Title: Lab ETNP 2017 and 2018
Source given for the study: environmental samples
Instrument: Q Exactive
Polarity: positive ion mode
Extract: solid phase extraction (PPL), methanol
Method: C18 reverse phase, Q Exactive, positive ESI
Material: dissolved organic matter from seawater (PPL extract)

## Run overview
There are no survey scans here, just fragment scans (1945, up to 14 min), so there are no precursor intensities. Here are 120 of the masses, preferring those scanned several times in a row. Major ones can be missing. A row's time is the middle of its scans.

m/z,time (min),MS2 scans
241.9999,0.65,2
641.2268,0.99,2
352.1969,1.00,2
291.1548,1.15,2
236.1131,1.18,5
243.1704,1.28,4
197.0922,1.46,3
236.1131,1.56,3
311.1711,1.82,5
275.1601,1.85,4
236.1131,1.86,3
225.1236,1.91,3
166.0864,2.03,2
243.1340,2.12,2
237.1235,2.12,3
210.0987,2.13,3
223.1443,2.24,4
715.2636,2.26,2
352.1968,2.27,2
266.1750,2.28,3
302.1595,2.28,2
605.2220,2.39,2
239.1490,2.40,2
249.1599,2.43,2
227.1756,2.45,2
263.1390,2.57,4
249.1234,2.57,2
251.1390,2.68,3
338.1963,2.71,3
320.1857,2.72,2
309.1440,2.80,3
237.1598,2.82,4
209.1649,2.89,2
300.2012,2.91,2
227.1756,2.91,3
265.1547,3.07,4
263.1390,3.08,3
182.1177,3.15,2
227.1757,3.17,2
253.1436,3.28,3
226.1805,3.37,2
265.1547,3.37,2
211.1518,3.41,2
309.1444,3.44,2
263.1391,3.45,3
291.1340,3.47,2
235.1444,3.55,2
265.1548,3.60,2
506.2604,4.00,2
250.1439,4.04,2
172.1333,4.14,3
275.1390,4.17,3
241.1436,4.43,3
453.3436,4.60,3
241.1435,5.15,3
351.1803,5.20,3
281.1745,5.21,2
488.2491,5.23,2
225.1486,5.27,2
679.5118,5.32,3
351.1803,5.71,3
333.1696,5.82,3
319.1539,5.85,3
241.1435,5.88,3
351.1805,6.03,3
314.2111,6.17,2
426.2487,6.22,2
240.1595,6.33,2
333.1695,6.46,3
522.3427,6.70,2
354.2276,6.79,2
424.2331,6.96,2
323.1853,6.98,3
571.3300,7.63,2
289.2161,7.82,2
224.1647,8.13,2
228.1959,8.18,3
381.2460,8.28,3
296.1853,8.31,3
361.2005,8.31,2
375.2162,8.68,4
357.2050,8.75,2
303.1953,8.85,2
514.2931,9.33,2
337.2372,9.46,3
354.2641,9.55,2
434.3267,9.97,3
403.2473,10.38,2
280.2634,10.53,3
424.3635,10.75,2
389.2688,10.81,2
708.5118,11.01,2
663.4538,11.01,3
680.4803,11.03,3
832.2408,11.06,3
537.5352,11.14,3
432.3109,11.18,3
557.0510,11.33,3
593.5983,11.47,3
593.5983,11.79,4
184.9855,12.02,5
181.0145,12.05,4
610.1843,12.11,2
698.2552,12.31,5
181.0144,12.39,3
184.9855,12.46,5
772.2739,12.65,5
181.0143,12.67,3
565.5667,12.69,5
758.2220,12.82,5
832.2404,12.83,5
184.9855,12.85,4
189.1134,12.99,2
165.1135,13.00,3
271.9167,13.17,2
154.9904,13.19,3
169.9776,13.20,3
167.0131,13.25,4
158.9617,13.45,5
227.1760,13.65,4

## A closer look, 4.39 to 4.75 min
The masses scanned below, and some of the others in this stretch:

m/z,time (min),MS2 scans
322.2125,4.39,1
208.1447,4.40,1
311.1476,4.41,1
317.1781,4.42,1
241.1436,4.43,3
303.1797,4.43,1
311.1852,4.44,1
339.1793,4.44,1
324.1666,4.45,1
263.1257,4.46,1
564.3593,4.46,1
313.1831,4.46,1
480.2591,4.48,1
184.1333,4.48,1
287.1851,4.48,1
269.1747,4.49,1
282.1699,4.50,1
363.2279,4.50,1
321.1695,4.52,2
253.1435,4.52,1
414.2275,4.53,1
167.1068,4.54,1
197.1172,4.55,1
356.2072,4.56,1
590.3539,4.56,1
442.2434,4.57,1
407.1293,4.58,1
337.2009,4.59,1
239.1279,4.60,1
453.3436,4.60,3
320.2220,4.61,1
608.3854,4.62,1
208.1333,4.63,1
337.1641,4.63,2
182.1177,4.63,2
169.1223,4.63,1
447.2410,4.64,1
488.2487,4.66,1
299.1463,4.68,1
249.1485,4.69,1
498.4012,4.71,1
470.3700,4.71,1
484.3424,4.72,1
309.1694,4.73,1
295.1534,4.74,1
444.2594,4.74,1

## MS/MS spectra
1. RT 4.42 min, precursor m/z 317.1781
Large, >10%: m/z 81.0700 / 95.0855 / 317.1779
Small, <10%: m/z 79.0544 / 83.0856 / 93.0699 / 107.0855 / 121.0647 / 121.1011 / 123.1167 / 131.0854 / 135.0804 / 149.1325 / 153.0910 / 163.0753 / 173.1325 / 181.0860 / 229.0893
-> Formula candidates: C16H29O4S+, score 0.50. The first would be C16H28O4S as [M+H]+. If C16H29O4S+: assigned product ions: 229.0893 C11H17O3S+, 181.0860 C10H13O3+, 173.1325 C13H17+, 163.0753 C10H11O2+, 153.0910 C9H13O2+, 149.1325 C11H17+, 135.0804 C9H11O+, 131.0854 C10H11+, 123.1167 C9H15+, 121.0647 C8H9O+, 107.0855 C8H11+, 95.0855 C7H11+, 93.0699 C7H9+, 83.0856 C6H11+, 81.0700 C6H9+, 79.0544 C6H7+. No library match.

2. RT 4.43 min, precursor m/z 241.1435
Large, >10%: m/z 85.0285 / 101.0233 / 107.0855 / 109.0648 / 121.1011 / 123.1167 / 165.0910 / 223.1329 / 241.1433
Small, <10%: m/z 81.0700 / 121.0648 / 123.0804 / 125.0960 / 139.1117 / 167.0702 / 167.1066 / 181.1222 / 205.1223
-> Likely formula C13H20O4 ([M+H]+, ion C13H21O4+).
Fragment ions:
241.1433: C13H21O4+ (precursor)
223.1329: C13H19O3+ (loss of H2O)
205.1223: C13H17O2+ (loss of 2 H2O)
181.1222: C11H17O2+ (loss of C2H4O2)
167.0702: C9H11O3+ (loss of C4H10O)
165.0910: C10H13O2+ (loss of C3H8O2)
139.1117: C9H15O+
125.0960: C8H13O+
123.1167: C9H15+
123.0804: C8H11O+
121.0648: C8H9O+
109.0648: C7H9O+
107.0855: C8H11+
101.0233: C4H5O3+
85.0285: C4H5O2+

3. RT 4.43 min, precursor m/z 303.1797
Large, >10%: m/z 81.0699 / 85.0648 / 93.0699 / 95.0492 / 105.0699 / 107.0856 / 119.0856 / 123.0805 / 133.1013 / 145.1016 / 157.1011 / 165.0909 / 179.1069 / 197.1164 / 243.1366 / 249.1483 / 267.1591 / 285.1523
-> Ion formula probably C15H27O6+.
Fragment ions:
267.1591: C15H23O4+ (loss of 2 H2O)
249.1483: C15H21O3+ (loss of 3 H2O)
197.1164: C11H17O3+
165.0909: C10H13O2+
157.1011: C12H13+
123.0805: C8H11O+
119.0856: C9H11+
107.0856: C8H11+
105.0699: C8H9+
95.0492: C6H7O+
93.0699: C7H9+
85.0648: C5H9O+
81.0699: C6H9+

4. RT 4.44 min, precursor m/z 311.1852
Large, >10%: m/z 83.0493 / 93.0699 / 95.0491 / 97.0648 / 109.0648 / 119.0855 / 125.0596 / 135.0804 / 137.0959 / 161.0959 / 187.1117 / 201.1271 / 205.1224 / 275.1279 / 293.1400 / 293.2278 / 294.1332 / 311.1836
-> Ion formula probably C17H27O5+.
Fragment ions:
311.1836: C17H27O5+ (precursor)
205.1224: C13H17O2+
201.1271: C14H17O+
161.0959: C11H13O+
137.0959: C9H13O+
135.0804: C9H11O+
125.0596: C7H9O2+
119.0855: C9H11+
109.0648: C7H9O+
97.0648: C6H9O+
95.0491: C6H7O+
93.0699: C7H9+
83.0493: C5H7O+

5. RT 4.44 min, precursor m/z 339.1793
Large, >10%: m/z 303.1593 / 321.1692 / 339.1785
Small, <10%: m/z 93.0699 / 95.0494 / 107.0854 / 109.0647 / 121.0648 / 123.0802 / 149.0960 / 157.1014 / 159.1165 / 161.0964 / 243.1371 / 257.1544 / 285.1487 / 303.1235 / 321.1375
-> Ion formula C18H27O6+; adduct and structure open. Another ion of the same compound would help confirm this.
Fragment ions:
339.1785: C18H27O6+ (precursor)
321.1692: C18H25O5+ (loss of H2O)
303.1593: C18H23O4+ (loss of 2 H2O)
285.1487: C18H21O3+ (loss of 3 H2O)
257.1544: C17H21O2+
243.1371: C16H19O2+
161.0964: C11H13O+
157.1014: C12H13+
149.0960: C10H13O+
123.0802: C8H11O+
121.0648: C8H9O+
109.0647: C7H9O+
107.0854: C8H11+
95.0494: C6H7O+
93.0699: C7H9+

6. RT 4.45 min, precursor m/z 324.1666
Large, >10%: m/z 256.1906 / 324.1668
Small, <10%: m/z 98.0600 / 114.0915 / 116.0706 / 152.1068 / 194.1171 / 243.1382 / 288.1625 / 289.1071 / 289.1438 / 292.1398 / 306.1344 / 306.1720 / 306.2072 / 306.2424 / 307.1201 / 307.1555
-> Neutral losses: CH4O to 292.1398. Fragments with one fitting formula: 152.1068 C9H14NO+, 116.0706 C5H10NO2+, 114.0915 C6H12NO+, 98.0600 C5H8NO+. No confident formula. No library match.

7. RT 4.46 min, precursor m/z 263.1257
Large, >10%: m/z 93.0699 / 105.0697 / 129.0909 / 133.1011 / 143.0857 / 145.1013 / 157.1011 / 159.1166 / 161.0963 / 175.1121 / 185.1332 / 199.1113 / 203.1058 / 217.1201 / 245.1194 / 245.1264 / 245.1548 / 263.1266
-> Comes out with scan 2, and the two masses fit one molecule, C13H20O4, as [M+H]+ there and [M+Na]+ here. That would make the ion C13H20NaO4+.
Fragment ions:
263.1266: C13H20NaO4+ (precursor)
217.1201: C12H18NaO2+ (loss of CH2O2)
203.1058: C13H15O2+
175.1121: C12H15O+
161.0963: C11H13O+
157.1011: C12H13+
143.0857: C11H11+
129.0909: C7H13O2+
105.0697: C8H9+
93.0699: C7H9+

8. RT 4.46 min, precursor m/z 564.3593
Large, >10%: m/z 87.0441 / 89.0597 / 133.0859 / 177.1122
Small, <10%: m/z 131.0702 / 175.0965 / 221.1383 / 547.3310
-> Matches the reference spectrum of dodecaethylene glycol. Formula C24H50O13, ion [M+NH4]+, structure OCCOCCOCCOCCOCCOCCOCCOCCOCCOCCOCCOCCO.
Fragment ions:
547.3310: C24H51O13+ (loss of NH3)
221.1383: C10H21O5+ (piece *CCOCCOCCOCCOCCO)
177.1122: C8H17O4+ (piece *CCOCCOCCOCCO)
175.0965: C8H15O4+
131.0702: C6H11O3+
89.0597: C4H9O2+ (piece *CCOCCO)
87.0441: C4H7O2+

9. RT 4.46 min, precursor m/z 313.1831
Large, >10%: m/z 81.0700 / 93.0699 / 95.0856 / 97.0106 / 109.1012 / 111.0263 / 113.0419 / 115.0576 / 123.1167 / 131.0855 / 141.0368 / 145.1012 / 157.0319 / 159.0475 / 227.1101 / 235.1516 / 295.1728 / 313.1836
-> Ion formula probably C17H29O3S+.
Fragment ions:
313.1836: C17H29O3S+ (precursor)
295.1728: C17H27O2S+ (loss of H2O)
235.1516: C15H23S+ (loss of C2H6O3)
227.1101: C12H19O2S+ (loss of C5H10O)
159.0475: C7H11O2S+
157.0319: C7H9O2S+
141.0368: C7H9OS+
131.0855: C10H11+
123.1167: C9H15+
115.0576: C6H11S+
113.0419: C6H9S+
111.0263: C6H7S+
109.1012: C8H13+
97.0106: C5H5S+
95.0856: C7H11+
93.0699: C7H9+
81.0700: C6H9+

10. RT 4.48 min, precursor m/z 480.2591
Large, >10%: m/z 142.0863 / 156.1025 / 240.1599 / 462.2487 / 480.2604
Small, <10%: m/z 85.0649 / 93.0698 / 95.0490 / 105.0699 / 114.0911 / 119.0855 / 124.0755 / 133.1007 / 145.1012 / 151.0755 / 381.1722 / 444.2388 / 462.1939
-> Ion formula C25H38NO8+; adduct and structure open.
Fragment ions:
480.2604: C25H38NO8+ (precursor)
462.2487: C25H36NO7+ (loss of H2O)
444.2388: C25H34NO6+ (loss of 2 H2O)
240.1599: C13H22NO3+
156.1025: C8H14NO2+
151.0755: C9H11O2+
142.0863: C7H12NO2+
95.0490: C6H7O+

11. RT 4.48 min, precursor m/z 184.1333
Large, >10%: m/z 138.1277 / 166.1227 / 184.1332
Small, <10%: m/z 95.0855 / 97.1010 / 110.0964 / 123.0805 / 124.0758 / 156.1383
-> Likely formula C10H17NO2 ([M+H]+, ion C10H18NO2+).
Fragment ions:
184.1332: C10H18NO2+ (precursor)
166.1227: C10H16NO+ (loss of H2O)
138.1277: C9H16N+ (loss of CH2O2)
123.0805: C8H11O+ (loss of C2H7NO)
110.0964: C7H12N+ (loss of C3H6O2)
95.0855: C7H11+ (loss of C3H7NO2)

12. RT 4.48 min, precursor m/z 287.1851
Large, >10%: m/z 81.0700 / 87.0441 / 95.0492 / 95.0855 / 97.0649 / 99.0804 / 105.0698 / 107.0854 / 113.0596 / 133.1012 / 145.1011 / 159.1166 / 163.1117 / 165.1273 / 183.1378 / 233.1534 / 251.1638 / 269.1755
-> Ion formula C15H27O5+; adduct and structure open.
Fragment ions:
269.1755: C15H25O4+ (loss of H2O)
251.1638: C15H23O3+ (loss of 2 H2O)
233.1534: C15H21O2+ (loss of 3 H2O)
183.1378: C11H19O2+
165.1273: C11H17O+
113.0596: C6H9O2+
107.0854: C8H11+
105.0698: C8H9+
99.0804: C6H11O+
97.0649: C6H9O+
95.0855: C7H11+
95.0492: C6H7O+
87.0441: C4H7O2+
81.0700: C6H9+

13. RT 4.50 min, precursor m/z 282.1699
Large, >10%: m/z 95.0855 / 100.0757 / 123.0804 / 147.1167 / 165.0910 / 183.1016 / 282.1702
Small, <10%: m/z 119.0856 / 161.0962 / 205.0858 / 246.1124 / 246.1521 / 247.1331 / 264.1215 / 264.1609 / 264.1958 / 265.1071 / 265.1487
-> Ion formula C15H24NO4+; adduct and structure open.
Fragment ions:
282.1702: C15H24NO4+ (precursor)
247.1331: C15H19O3+ (loss of H2O + NH3)
205.0858: C12H13O3+
183.1016: C10H15O3+ (loss of C5H9NO)
165.0910: C10H13O2+
161.0962: C11H13O+
147.1167: C11H15+
123.0804: C8H11O+
119.0856: C9H11+
100.0757: C5H10NO+
95.0855: C7H11+

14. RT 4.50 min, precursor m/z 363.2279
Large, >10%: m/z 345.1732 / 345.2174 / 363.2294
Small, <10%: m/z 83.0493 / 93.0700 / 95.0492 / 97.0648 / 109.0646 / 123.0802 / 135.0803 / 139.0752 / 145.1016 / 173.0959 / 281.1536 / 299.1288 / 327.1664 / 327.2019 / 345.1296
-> Ion formula probably C20H31N2O4+.
Fragment ions:
363.2294: C20H31N2O4+ (precursor)
345.2174: C20H29N2O3+ (loss of H2O)
281.1536: C19H21O2+
173.0959: C12H13O+
139.0752: C8H11O2+
135.0803: C9H11O+
123.0802: C8H11O+
109.0646: C7H9O+
97.0648: C6H9O+
95.0492: C6H7O+
93.0700: C7H9+
83.0493: C5H7O+

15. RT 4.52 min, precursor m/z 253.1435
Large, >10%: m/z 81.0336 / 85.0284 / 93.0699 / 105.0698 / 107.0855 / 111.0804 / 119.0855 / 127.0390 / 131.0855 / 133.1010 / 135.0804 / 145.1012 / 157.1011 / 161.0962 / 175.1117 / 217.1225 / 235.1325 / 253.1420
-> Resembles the [M+H-H2O]+ spectrum of Dihydroartemisinin (CC1CCC2C(C)C(O)OC3OC4(C)CCC1C32OO4, m/z 267.1591); the precursor differs by -CH2. That gives C14H21O4+. The formula is firmer than the structure.
Fragment ions:
253.1420: C14H21O4+ (precursor)
235.1325: C14H19O3+ (loss of H2O)
217.1225: C14H17O2+ (loss of 2 H2O)
175.1117: C12H15O+ (loss of C2H6O3)
161.0962: C11H13O+ (loss of C3H8O3)
157.1011: C12H13+
135.0804: C9H11O+
131.0855: C10H11+
119.0855: C9H11+
111.0804: C7H11O+
107.0855: C8H11+
105.0698: C8H9+
93.0699: C7H9+
81.0336: C5H5O+

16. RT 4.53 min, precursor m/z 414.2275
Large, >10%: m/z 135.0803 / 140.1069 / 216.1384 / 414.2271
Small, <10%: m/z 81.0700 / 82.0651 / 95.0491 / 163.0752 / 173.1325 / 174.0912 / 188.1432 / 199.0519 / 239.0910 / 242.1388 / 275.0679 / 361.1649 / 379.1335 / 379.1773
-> Ion formula probably C24H32NO5+.
Fragment ions:
414.2271: C24H32NO5+ (precursor)
242.1388: C12H20NO4+
239.0910: C12H15O5+
216.1384: C14H18NO+
188.1432: C13H18N+
174.0912: C11H12NO+
173.1325: C13H17+
163.0752: C10H11O2+
140.1069: C8H14NO+
135.0803: C9H11O+
82.0651: C5H8N+

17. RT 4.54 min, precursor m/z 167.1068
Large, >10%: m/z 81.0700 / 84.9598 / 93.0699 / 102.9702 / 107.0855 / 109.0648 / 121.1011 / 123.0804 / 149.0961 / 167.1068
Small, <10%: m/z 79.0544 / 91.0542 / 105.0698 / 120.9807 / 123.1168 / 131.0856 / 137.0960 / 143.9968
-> Ion formula C10H15O2+; adduct and structure open.
Fragment ions:
167.1068: C10H15O2+ (precursor)
149.0961: C10H13O+ (loss of H2O)
137.0960: C9H13O+ (loss of CH2O)
131.0856: C10H11+ (loss of 2 H2O)
123.1168: C9H15+ (loss of CO2)
123.0804: C8H11O+ (loss of C2H4O)
109.0648: C7H9O+ (loss of C3H6O)
107.0855: C8H11+ (loss of C2H4O2)
105.0698: C8H9+ (loss of C2H6O2)
93.0699: C7H9+ (loss of C3H6O2)
91.0542: C7H7+ (loss of C3H8O2)
81.0700: C6H9+ (loss of C4H6O2)
79.0544: C6H7+ (loss of C4H8O2)

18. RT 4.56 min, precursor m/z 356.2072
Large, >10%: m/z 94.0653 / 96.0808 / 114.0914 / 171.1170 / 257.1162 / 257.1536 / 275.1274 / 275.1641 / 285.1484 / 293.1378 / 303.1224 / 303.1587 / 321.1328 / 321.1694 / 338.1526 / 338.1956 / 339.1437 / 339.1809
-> Ion formula C18H30NO6+; adduct and structure open.
Fragment ions:
339.1809: C18H27O6+ (loss of NH3)
338.1956: C18H28NO5+ (loss of H2O)
321.1694: C18H25O5+ (loss of H2O + NH3)
303.1587: C18H23O4+ (loss of 2 H2O + NH3)
293.1378: C16H21O5+
285.1484: C18H21O3+
275.1641: C17H23O3+
275.1274: C16H19O4+
257.1536: C17H21O2+
257.1162: C16H17O3+
171.1170: C13H15+

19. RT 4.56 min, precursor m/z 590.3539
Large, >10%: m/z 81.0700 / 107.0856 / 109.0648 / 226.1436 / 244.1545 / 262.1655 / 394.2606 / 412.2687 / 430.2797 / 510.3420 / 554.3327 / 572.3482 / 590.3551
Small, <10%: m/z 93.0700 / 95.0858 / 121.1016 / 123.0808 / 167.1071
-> Ion formula probably C29H52NO11+.
Fragment ions:
590.3551: C29H52NO11+ (precursor)
554.3327: C29H48NO9+ (loss of 2 H2O)
510.3420: C28H48NO7+ (loss of CH4O4)
430.2797: C22H40NO7+
412.2687: C22H38NO6+
262.1655: C12H24NO5+
244.1545: C12H22NO4+
226.1436: C12H20NO3+
167.1071: C10H15O2+
123.0808: C8H11O+
109.0648: C7H9O+
107.0856: C8H11+
95.0858: C7H11+
93.0700: C7H9+
81.0700: C6H9+

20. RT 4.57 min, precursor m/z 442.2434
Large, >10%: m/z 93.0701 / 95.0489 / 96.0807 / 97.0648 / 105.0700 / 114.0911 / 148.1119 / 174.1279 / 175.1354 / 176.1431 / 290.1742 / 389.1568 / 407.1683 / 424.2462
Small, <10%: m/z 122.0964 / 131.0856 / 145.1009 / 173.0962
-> Fragments with one fitting formula: 174.1279 C12H16N+, 148.1119 C10H14N+, 131.0856 C10H11+, 122.0964 C8H12N+, 114.0911 C6H12NO+, 105.0700 C8H9+, 97.0648 C6H9O+, 96.0807 C6H10N+, 95.0489 C6H7O+, 93.0701 C7H9+. No confident formula. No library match.

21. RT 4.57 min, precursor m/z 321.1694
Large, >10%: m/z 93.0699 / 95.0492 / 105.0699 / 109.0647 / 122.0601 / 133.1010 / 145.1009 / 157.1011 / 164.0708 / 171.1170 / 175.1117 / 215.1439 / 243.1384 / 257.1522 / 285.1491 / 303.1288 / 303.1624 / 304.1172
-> Neutral losses: 2 H2O to 285.1491, CH2O2 + H2O to 257.1522, C6H10O4 to 175.1117. Fragments with one fitting formula: 171.1170 C13H15+, 157.1011 C12H13+, 122.0601 C7H8NO+, 109.0647 C7H9O+, 105.0699 C8H9+, 95.0492 C6H7O+, 93.0699 C7H9+. No confident formula. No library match.

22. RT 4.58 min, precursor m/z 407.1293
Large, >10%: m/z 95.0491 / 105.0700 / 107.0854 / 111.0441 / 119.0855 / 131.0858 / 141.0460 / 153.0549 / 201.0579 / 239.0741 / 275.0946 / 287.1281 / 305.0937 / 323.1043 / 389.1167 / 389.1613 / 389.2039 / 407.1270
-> Likely calcium adduct ion: CaC15H29NO7S+.

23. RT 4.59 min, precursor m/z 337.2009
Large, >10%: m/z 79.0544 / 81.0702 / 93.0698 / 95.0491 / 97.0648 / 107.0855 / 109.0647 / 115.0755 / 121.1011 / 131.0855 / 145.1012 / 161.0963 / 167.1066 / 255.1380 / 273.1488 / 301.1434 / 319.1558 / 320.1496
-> Ion formula probably C19H29O5+.
Fragment ions:
273.1488: C17H21O3+
255.1380: C17H19O2+
167.1066: C10H15O2+
161.0963: C11H13O+
131.0855: C10H11+
115.0755: C6H11O2+
109.0647: C7H9O+
107.0855: C8H11+
97.0648: C6H9O+
95.0491: C6H7O+
93.0698: C7H9+
81.0702: C6H9+
79.0544: C6H7+

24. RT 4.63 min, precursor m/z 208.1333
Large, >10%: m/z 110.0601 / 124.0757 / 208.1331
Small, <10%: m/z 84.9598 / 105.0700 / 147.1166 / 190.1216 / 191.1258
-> Ion formula probably C12H18NO2+.
Fragment ions:
208.1331: C12H18NO2+ (precursor)
147.1166: C11H15+ (loss of CH3NO2)
124.0757: C7H10NO+ (loss of C5H8O)
110.0601: C6H8NO+ (loss of C6H10O)

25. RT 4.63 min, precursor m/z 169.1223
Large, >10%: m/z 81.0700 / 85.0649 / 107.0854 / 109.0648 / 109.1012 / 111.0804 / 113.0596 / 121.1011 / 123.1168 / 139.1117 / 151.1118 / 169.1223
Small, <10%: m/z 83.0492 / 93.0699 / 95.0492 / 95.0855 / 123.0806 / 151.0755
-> Ion formula C10H17O2+; adduct and structure open.
Fragment ions:
169.1223: C10H17O2+ (precursor)
151.1118: C10H15O+ (loss of H2O)
139.1117: C9H15O+ (loss of CH2O)
123.1168: C9H15+ (loss of CH2O2)
123.0806: C8H11O+ (loss of C2H6O)
113.0596: C6H9O2+ (loss of C4H8)
111.0804: C7H11O+ (loss of C3H6O)
109.1012: C8H13+ (loss of C2H4O2)
109.0648: C7H9O+ (loss of C3H8O)
107.0854: C8H11+ (loss of C2H6O2)
95.0855: C7H11+ (loss of C3H6O2)
95.0492: C6H7O+ (loss of C4H10O)
93.0699: C7H9+ (loss of C3H8O2)
85.0649: C5H9O+ (loss of C5H8O)
83.0492: C5H7O+ (loss of C5H10O)
81.0700: C6H9+ (loss of C4H8O2)

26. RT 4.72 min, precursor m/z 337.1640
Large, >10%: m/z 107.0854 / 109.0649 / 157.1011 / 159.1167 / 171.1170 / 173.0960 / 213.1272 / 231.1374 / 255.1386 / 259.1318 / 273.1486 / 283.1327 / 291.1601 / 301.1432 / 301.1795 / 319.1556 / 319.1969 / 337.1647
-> Likely formula C18H24O6 ([M+H]+, ion C18H25O6+).
Fragment ions:
337.1647: C18H25O6+ (precursor)
301.1432: C18H21O4+ (loss of 2 H2O)
291.1601: C17H23O4+ (loss of CH2O2)
283.1327: C18H19O3+ (loss of 3 H2O)
273.1486: C17H21O3+ (loss of CH2O2 + H2O)
259.1318: C16H19O3+ (loss of C2H6O3)
255.1386: C17H19O2+
231.1374: C15H19O2+
213.1272: C15H17O+
173.0960: C12H13O+
171.1170: C13H15+
157.1011: C12H13+
109.0649: C7H9O+
107.0854: C8H11+

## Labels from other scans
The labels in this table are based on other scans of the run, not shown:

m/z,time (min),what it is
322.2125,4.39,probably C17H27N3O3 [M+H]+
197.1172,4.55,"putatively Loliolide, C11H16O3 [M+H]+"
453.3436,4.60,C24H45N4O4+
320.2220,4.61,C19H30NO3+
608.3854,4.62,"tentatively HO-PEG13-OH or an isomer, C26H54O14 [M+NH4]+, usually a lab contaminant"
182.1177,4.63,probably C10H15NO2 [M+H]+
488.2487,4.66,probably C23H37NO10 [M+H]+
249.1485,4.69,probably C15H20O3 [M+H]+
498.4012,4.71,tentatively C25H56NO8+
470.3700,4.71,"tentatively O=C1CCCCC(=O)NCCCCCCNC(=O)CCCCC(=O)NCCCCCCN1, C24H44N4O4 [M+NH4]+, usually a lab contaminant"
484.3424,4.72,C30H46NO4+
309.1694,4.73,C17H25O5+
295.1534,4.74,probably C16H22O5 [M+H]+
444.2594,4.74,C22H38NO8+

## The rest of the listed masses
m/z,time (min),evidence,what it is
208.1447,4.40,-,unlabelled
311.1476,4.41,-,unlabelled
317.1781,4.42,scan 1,unlabelled
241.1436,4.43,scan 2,probably C13H20O4 [M+H]+
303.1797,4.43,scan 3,tentatively C15H27O6+
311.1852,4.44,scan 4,tentatively C17H27O5+
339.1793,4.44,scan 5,probably C18H27O6+
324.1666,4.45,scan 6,unlabelled
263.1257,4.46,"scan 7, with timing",probably [M+Na]+ of the molecule that gives 241.1436 (C13H20O4)
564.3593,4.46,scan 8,"putatively dodecaethylene glycol, C24H50O13 [M+NH4]+, usually a lab contaminant"
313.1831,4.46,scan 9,tentatively C17H29O3S+
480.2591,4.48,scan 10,C25H38NO8+
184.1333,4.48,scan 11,probably C10H17NO2 [M+H]+
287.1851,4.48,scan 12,C15H27O5+
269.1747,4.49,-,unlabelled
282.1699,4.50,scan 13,C15H24NO4+
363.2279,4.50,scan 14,tentatively C20H31N2O4+
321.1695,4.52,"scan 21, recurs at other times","unlabelled (perhaps background, or a peak's tail)"
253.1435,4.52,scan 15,C14H21O4+
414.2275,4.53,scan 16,tentatively C24H32NO5+
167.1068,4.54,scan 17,C10H15O2+
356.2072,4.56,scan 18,C18H30NO6+
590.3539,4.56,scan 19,tentatively C29H52NO11+
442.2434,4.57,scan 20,unlabelled
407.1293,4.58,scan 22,probably a calcium adduct ion
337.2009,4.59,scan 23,tentatively C19H29O5+
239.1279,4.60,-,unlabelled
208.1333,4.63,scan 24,tentatively C12H18NO2+
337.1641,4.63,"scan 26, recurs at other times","probably C18H24O6 [M+H]+ (perhaps background, or a peak's tail)"
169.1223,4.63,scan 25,C10H17O2+
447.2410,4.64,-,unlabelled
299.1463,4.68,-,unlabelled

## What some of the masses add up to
- At 4.43 min, 2 masses probably come from one molecule, C13H20O4: 241.1436 [M+H]+ and 263.1257 [M+Na]+.